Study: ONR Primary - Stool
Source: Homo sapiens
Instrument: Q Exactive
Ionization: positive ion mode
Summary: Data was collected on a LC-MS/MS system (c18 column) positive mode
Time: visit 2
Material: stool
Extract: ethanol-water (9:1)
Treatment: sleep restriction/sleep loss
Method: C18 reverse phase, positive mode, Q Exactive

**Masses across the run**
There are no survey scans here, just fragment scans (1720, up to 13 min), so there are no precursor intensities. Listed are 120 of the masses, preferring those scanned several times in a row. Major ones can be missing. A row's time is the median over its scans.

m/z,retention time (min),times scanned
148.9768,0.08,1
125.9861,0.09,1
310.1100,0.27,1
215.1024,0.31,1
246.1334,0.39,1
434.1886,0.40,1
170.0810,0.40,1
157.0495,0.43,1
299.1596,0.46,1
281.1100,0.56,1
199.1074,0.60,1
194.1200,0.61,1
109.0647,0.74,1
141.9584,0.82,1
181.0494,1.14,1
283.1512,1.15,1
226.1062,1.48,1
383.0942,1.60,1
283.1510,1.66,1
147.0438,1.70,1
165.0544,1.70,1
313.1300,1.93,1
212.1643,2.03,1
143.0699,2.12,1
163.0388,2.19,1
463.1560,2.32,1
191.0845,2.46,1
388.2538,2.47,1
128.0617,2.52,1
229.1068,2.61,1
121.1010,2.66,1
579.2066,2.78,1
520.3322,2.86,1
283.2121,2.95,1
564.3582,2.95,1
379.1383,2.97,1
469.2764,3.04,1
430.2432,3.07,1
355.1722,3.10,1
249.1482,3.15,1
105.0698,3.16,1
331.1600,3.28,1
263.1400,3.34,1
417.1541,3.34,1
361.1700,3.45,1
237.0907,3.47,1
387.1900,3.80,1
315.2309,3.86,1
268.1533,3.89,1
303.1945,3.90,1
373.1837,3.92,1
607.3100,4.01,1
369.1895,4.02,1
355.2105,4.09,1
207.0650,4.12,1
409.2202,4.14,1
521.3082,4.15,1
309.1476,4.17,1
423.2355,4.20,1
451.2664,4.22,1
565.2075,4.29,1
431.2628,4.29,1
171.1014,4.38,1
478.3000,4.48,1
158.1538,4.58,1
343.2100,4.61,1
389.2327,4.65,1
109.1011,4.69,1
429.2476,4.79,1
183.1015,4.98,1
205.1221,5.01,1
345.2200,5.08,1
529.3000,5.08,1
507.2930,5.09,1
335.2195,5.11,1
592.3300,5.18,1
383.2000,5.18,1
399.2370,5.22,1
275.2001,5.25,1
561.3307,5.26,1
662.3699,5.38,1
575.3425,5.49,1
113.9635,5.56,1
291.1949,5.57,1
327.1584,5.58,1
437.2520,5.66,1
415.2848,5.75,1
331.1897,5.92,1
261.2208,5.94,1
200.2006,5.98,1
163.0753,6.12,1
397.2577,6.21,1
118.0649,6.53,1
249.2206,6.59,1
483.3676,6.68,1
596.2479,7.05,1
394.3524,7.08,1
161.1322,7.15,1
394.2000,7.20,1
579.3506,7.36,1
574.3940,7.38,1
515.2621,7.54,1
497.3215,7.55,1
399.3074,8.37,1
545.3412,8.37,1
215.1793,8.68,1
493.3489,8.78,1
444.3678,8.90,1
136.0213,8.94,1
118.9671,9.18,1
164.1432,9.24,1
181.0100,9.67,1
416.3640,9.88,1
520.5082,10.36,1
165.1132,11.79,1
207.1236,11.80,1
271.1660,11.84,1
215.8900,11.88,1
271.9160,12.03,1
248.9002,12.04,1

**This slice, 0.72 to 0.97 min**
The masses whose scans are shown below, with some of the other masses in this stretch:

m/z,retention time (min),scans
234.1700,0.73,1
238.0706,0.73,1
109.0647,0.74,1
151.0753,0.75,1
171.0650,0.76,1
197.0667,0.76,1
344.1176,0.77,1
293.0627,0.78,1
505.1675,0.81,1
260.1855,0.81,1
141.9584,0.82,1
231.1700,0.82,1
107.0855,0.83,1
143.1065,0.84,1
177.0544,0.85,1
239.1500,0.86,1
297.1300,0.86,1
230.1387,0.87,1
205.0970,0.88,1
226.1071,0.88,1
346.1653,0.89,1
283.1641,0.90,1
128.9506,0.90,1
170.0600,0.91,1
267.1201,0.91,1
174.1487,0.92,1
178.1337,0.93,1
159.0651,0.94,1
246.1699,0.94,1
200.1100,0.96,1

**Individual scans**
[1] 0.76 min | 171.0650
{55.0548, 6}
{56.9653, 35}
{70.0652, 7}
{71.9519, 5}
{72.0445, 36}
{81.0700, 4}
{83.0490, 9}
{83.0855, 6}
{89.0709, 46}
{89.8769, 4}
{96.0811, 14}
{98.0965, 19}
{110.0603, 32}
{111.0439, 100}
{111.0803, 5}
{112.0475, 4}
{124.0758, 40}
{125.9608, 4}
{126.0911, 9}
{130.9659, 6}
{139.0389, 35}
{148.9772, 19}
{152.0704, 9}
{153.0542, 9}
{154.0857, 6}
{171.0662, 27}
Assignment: Likely formula C8H10O4 ([M+H]+, ion C8H11O4+).

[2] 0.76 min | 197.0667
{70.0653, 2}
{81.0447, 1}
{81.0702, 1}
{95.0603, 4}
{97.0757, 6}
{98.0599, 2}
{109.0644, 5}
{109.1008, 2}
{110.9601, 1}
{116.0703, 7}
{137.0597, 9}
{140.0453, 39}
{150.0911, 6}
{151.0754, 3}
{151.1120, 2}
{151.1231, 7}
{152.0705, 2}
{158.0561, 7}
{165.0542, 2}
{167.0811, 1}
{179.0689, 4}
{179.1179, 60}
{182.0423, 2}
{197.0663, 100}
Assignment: Ion formula C7H9N4O3+; adduct and structure open.

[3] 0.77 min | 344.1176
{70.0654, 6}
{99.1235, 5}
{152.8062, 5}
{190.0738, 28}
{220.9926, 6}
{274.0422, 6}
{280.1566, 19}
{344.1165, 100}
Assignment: By mass alone: 70.0654 C4H8N+. No confident formula. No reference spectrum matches.

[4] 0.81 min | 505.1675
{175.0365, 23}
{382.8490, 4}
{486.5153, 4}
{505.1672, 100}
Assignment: Likely formula C23H30O11 ([M+Na]+, ion C23H30NaO11+). This scan alone may not settle the call.
Fragment ions:
175.0365 = C8H8NaO3+
505.1672 = C23H30NaO11+ precursor
Candidates for C23H30O11 [M+Na]+, with the chance of each:
COc1cc(C(CO)C(O)c2ccc(OC3OC(CO)C(O)C(O)C3O)c(OC)c2)ccc1O: 12%
other: 88%

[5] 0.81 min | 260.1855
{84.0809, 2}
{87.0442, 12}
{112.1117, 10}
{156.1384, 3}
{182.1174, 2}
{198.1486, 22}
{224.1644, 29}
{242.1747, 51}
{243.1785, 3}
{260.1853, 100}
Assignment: Ion formula C13H26NO4+; adduct and structure open.
Fragment ions:
84.0809 = C5H10N+
87.0442 = C4H7O2+
112.1117 = C7H14N+
156.1384 = C9H18NO+
182.1174 = C10H16NO2+
198.1486 = C11H20NO2+ (loss of C2H6O2)
224.1644 = C13H22NO2+ (loss of 2 H2O)
242.1747 = C13H24NO3+ (loss of H2O)
260.1853 = C13H26NO4+ precursor

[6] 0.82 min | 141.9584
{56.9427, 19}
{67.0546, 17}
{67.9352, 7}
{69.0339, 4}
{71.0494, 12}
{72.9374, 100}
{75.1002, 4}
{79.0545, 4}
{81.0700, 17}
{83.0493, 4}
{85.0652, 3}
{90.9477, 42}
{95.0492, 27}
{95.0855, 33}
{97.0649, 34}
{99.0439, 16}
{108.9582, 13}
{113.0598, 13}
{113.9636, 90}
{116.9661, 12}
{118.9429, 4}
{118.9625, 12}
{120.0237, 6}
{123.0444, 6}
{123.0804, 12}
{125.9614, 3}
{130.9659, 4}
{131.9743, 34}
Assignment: Reads as iron adduct ion (FeC3H4NO2+).

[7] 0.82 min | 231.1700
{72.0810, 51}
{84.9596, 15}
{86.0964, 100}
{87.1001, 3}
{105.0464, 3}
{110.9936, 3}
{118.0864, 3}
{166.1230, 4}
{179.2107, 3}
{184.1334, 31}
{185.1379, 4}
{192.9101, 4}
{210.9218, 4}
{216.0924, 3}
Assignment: Likely formula C11H22N2O3 ([M+H]+, ion C11H23N2O3+). Class: Carboxylic acids and derivatives.
Fragment ions:
72.0810 = C4H10N+
86.0964 = C5H12N+
184.1334 = C10H18NO2+ (loss of CH5NO)
Candidates for C11H22N2O3 [M+H]+, with the chance of each:
Valylleucine, CC(C)CC(NC(=O)C(N)C(C)C)C(=O)O: 18%
ValylIsoleucine, CCC(C)C(NC(=O)C(N)C(C)C)C(=O)O: 8%
other: 74%

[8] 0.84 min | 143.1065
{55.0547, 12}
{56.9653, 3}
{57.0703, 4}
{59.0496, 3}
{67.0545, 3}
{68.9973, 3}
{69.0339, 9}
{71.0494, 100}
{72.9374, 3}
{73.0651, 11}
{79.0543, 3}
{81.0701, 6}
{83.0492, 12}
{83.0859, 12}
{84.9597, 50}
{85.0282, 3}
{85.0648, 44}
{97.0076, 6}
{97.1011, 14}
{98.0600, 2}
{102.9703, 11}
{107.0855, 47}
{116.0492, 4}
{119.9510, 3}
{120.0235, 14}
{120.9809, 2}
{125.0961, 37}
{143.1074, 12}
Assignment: Likely formula C8H14O2 ([M+H]+, ion C8H15O2+).
Fragment ions:
55.0547 = C4H7+ (loss of C4H8O2)
57.0703 = C4H9+ (loss of C4H6O2)
69.0339 = C4H5O+ (loss of C4H10O)
71.0494 = C4H7O+ (loss of C4H8O)
73.0651 = C4H9O+ (loss of C4H6O)
81.0701 = C6H9+ (loss of C2H6O2)
83.0492 = C5H7O+ (loss of C3H8O)
83.0859 = C6H11+ (loss of C2H4O2)
85.0648 = C5H9O+ (loss of C3H6O)
97.1011 = C7H13+ (loss of CH2O2)
107.0855 = C8H11+ (loss of 2 H2O)
125.0961 = C8H13O+ (loss of H2O)
143.1074 = C8H15O2+ precursor

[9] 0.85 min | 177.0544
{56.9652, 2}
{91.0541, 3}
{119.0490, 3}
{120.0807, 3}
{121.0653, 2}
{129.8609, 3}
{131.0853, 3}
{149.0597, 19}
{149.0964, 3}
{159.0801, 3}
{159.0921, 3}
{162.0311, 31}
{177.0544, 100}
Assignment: Ion formula C10H9O3+; adduct and structure open.
Fragment ions:
91.0541 = C7H7+ (loss of C3H2O3)
119.0490 = C8H7O+ (loss of C2H2O2)
121.0653 = C8H9O+ (loss of C2O2)
149.0597 = C9H9O2+ (loss of CO)
162.0311 = C9H6O3+•
177.0544 = C10H9O3+ precursor

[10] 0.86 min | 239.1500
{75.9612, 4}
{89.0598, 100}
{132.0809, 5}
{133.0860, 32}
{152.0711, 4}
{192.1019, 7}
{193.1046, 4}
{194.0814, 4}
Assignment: By mass alone: 133.0860 C6H13O3+, 89.0598 C4H9O2+. No confident formula. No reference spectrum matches.

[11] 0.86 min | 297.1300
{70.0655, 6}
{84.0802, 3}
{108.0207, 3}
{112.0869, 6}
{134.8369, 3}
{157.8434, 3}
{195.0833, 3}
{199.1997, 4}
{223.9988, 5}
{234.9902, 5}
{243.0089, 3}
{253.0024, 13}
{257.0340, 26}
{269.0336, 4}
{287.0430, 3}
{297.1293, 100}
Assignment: By mass alone: 112.0869 C5H10N3+, 84.0802 C5H10N+, 70.0655 C4H8N+. No confident formula. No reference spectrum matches.

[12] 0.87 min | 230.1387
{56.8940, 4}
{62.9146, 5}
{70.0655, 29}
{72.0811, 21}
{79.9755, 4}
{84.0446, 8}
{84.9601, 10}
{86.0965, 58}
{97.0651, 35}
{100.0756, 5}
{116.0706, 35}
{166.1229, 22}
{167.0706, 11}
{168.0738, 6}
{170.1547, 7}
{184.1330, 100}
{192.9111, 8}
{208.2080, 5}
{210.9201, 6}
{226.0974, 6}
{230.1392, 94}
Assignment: Likely formula C11H19NO4 ([M+H]+, ion C11H20NO4+). Class: Carboxylic acids and derivatives.
Fragment ions:
70.0655 = C4H8N+
72.0811 = C4H10N+
84.0446 = C4H6NO+
86.0965 = C5H12N+
97.0651 = C6H9O+
100.0756 = C5H10NO+
116.0706 = C5H10NO2+
166.1229 = C10H16NO+ (loss of CH2O2 + H2O)
167.0706 = C9H11O3+
184.1330 = C10H18NO2+ (loss of CH2O2)
230.1392 = C11H20NO4+ precursor

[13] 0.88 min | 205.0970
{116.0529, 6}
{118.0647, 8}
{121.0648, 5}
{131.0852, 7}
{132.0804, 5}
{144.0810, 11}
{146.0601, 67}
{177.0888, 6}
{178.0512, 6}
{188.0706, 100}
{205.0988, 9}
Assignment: [M+H]+, C11H12N2O2, c1ccc2[nH]cc(CC(N)C(=O)O)c2c1, Tryptophan [level 2] Could also be O=C(O)CNCc1c[nH]c2ccccc12. Belongs to Organoheterocyclic compounds / Indoles and derivatives.
Fragment ions:
118.0647 = C8H8N+ (loss of C3H5NO2)
132.0804 = C9H10N+ (loss of C2H3NO2)
144.0810 = C10H10N+ (loss of CH3NO2)
146.0601 = C9H8NO+ (loss of C2H5NO)
188.0706 = C11H10NO2+ (loss of NH3)
205.0988 = C11H13N2O2+ precursor

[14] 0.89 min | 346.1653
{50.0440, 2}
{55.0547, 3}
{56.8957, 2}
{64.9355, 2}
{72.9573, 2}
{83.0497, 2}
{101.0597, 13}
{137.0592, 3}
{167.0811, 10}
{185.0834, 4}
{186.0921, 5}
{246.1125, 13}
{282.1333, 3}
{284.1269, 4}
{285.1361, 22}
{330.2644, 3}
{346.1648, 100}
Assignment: By mass alone: 167.0811 C8H11N2O2+, 101.0597 C5H9O2+, 83.0497 C5H7O+, 55.0547 C4H7+. Ranked ion formulas (unconfirmed): C19H24NO5+, score 0.24. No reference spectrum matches.

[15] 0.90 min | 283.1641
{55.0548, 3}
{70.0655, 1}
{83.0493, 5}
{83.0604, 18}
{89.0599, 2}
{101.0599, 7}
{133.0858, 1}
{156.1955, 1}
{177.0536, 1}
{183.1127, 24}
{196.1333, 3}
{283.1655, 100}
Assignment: Ion formula probably C14H23N2O4+.
Fragment ions:
55.0548 = C4H7+
83.0493 = C5H7O+
83.0604 = C4H7N2+
101.0599 = C5H9O2+
183.1127 = C9H15N2O2+
196.1333 = C11H18NO2+ (loss of C3H5NO2)
283.1655 = C14H23N2O4+ precursor
Candidates for C14H23N2O4 [M]+, with the chance of each:
Cc1n(CCCCC(=O)O)cc[n+]1CCCCC(=O)O (in silico): 16%
other: 84%

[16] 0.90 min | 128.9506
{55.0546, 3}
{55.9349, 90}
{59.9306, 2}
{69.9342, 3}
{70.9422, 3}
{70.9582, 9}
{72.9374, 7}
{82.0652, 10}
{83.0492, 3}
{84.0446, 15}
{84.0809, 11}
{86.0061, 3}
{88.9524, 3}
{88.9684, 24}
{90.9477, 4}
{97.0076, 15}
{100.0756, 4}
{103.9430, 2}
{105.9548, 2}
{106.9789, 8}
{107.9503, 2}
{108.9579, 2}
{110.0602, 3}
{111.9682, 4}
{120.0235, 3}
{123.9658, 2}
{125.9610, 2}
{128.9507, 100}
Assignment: Reads as inorganic or metal-containing ion.

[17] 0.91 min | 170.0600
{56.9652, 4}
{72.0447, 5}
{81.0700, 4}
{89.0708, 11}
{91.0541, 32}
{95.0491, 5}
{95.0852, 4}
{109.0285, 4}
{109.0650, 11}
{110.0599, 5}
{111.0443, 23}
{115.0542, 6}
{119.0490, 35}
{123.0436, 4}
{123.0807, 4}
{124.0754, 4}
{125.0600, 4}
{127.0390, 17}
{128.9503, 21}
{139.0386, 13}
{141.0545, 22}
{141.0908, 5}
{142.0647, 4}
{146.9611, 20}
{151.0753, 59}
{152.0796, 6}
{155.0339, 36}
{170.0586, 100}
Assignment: Ion formula probably C11H8NO+. This scan alone may not settle the call. Much of the strong signal is not assigned to this ion.

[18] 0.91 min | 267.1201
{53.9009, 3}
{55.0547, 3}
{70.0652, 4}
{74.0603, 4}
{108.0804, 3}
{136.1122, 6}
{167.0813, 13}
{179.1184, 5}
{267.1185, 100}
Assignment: By mass alone: 136.1122 C9H14N+, 108.0804 C7H10N+, 74.0603 C3H8NO+, 70.0652 C4H8N+, 55.0547 C4H7+. No confident formula. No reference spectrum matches.

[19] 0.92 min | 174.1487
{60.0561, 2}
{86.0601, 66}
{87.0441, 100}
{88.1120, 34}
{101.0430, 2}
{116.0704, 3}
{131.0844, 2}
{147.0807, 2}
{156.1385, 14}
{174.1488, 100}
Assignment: Likely formula C9H19NO2 ([M+H]+, ion C9H20NO2+). Class: Carboxylic acids and derivatives.
Fragment ions:
86.0601 = C4H8NO+ (loss of C5H12O)
87.0441 = C4H7O2+ (loss of C5H13N)
88.1120 = C5H14N+ (loss of C4H6O2)
156.1385 = C9H18NO+ (loss of H2O)
174.1488 = C9H20NO2+ precursor
Candidates for C9H19NO2 [M+H]+, with the chance of each:
4-(pentylamino)butanoic acid, CCCCCNCCCC(=O)O: 31%
4-(3-methylbutylamino)butanoic acid, CC(C)CCNCCCC(=O)O: 5%
other: 64%

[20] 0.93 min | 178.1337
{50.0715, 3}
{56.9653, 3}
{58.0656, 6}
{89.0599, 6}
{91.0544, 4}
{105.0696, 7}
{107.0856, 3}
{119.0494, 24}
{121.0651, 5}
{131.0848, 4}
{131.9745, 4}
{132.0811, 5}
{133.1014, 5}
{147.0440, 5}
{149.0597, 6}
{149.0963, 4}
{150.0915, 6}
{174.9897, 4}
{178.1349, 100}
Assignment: By mass alone: 149.0963 C10H13O+, 133.1014 C10H13+, 132.0811 C9H10N+, 121.0651 C8H9O+, 107.0856 C8H11+, 105.0696 C8H9+, 91.0544 C7H7+, 58.0656 C3H8N+. No confident formula. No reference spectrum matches.

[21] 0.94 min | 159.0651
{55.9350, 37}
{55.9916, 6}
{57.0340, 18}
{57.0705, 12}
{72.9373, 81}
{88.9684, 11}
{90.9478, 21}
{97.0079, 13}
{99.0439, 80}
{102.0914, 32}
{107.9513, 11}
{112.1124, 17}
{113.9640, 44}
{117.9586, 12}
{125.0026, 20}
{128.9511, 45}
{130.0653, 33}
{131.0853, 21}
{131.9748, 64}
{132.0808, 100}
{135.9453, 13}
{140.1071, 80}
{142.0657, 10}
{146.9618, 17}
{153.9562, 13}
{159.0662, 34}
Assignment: Ion formula probably C7H11O4+. Much of the strong signal is not assigned to this ion.

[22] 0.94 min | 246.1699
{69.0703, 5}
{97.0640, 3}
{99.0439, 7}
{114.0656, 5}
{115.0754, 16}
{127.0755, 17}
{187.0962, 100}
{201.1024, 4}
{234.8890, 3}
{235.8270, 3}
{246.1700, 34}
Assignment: Likely formula C12H24NO4 ([M]+, ion C12H24NO4+). Class: Organonitrogen compounds.
Fragment ions:
69.0703 = C5H9+
99.0439 = C5H7O2+
115.0754 = C6H11O2+
127.0755 = C7H11O2+
187.0962 = C9H15O4+ (loss of C3H9N)
246.1700 = C12H24NO4+ precursor

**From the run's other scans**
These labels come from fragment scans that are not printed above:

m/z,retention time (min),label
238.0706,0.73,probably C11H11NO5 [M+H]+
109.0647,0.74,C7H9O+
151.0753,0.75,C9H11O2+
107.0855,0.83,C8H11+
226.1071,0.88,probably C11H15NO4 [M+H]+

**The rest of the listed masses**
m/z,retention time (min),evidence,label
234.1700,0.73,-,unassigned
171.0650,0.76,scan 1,probably C8H10O4 [M+H]+
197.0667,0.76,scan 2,probably C7H9N4O3+
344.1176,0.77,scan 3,unassigned
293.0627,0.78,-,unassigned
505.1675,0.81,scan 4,probably C23H30O11 [M+Na]+
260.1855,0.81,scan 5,C13H26NO4+
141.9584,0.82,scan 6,probably an iron adduct ion
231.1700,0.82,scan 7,probably C11H22N2O3 [M+H]+
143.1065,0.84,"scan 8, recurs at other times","probably C8H14O2 [M+H]+ (perhaps background, or a peak's tail)"
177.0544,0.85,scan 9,C10H9O3+
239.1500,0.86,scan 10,unassigned
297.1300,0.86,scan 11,unassigned
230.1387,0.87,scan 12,probably C11H19NO4 [M+H]+
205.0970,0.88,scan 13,"putatively Tryptophan or an isomer, C11H12N2O2 [M+H]+"
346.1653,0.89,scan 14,unassigned
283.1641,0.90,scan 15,tentatively C14H23N2O4+
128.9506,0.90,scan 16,probably an inorganic or metal-containing ion
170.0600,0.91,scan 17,tentatively C11H8NO+ (the spectrum may be mixed)
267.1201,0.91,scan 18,unassigned
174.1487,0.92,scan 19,probably C9H19NO2 [M+H]+
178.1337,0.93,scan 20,unassigned
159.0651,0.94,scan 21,tentatively C7H11O4+ (the spectrum may be mixed)
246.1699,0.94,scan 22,probably C12H24NO4 [M]+
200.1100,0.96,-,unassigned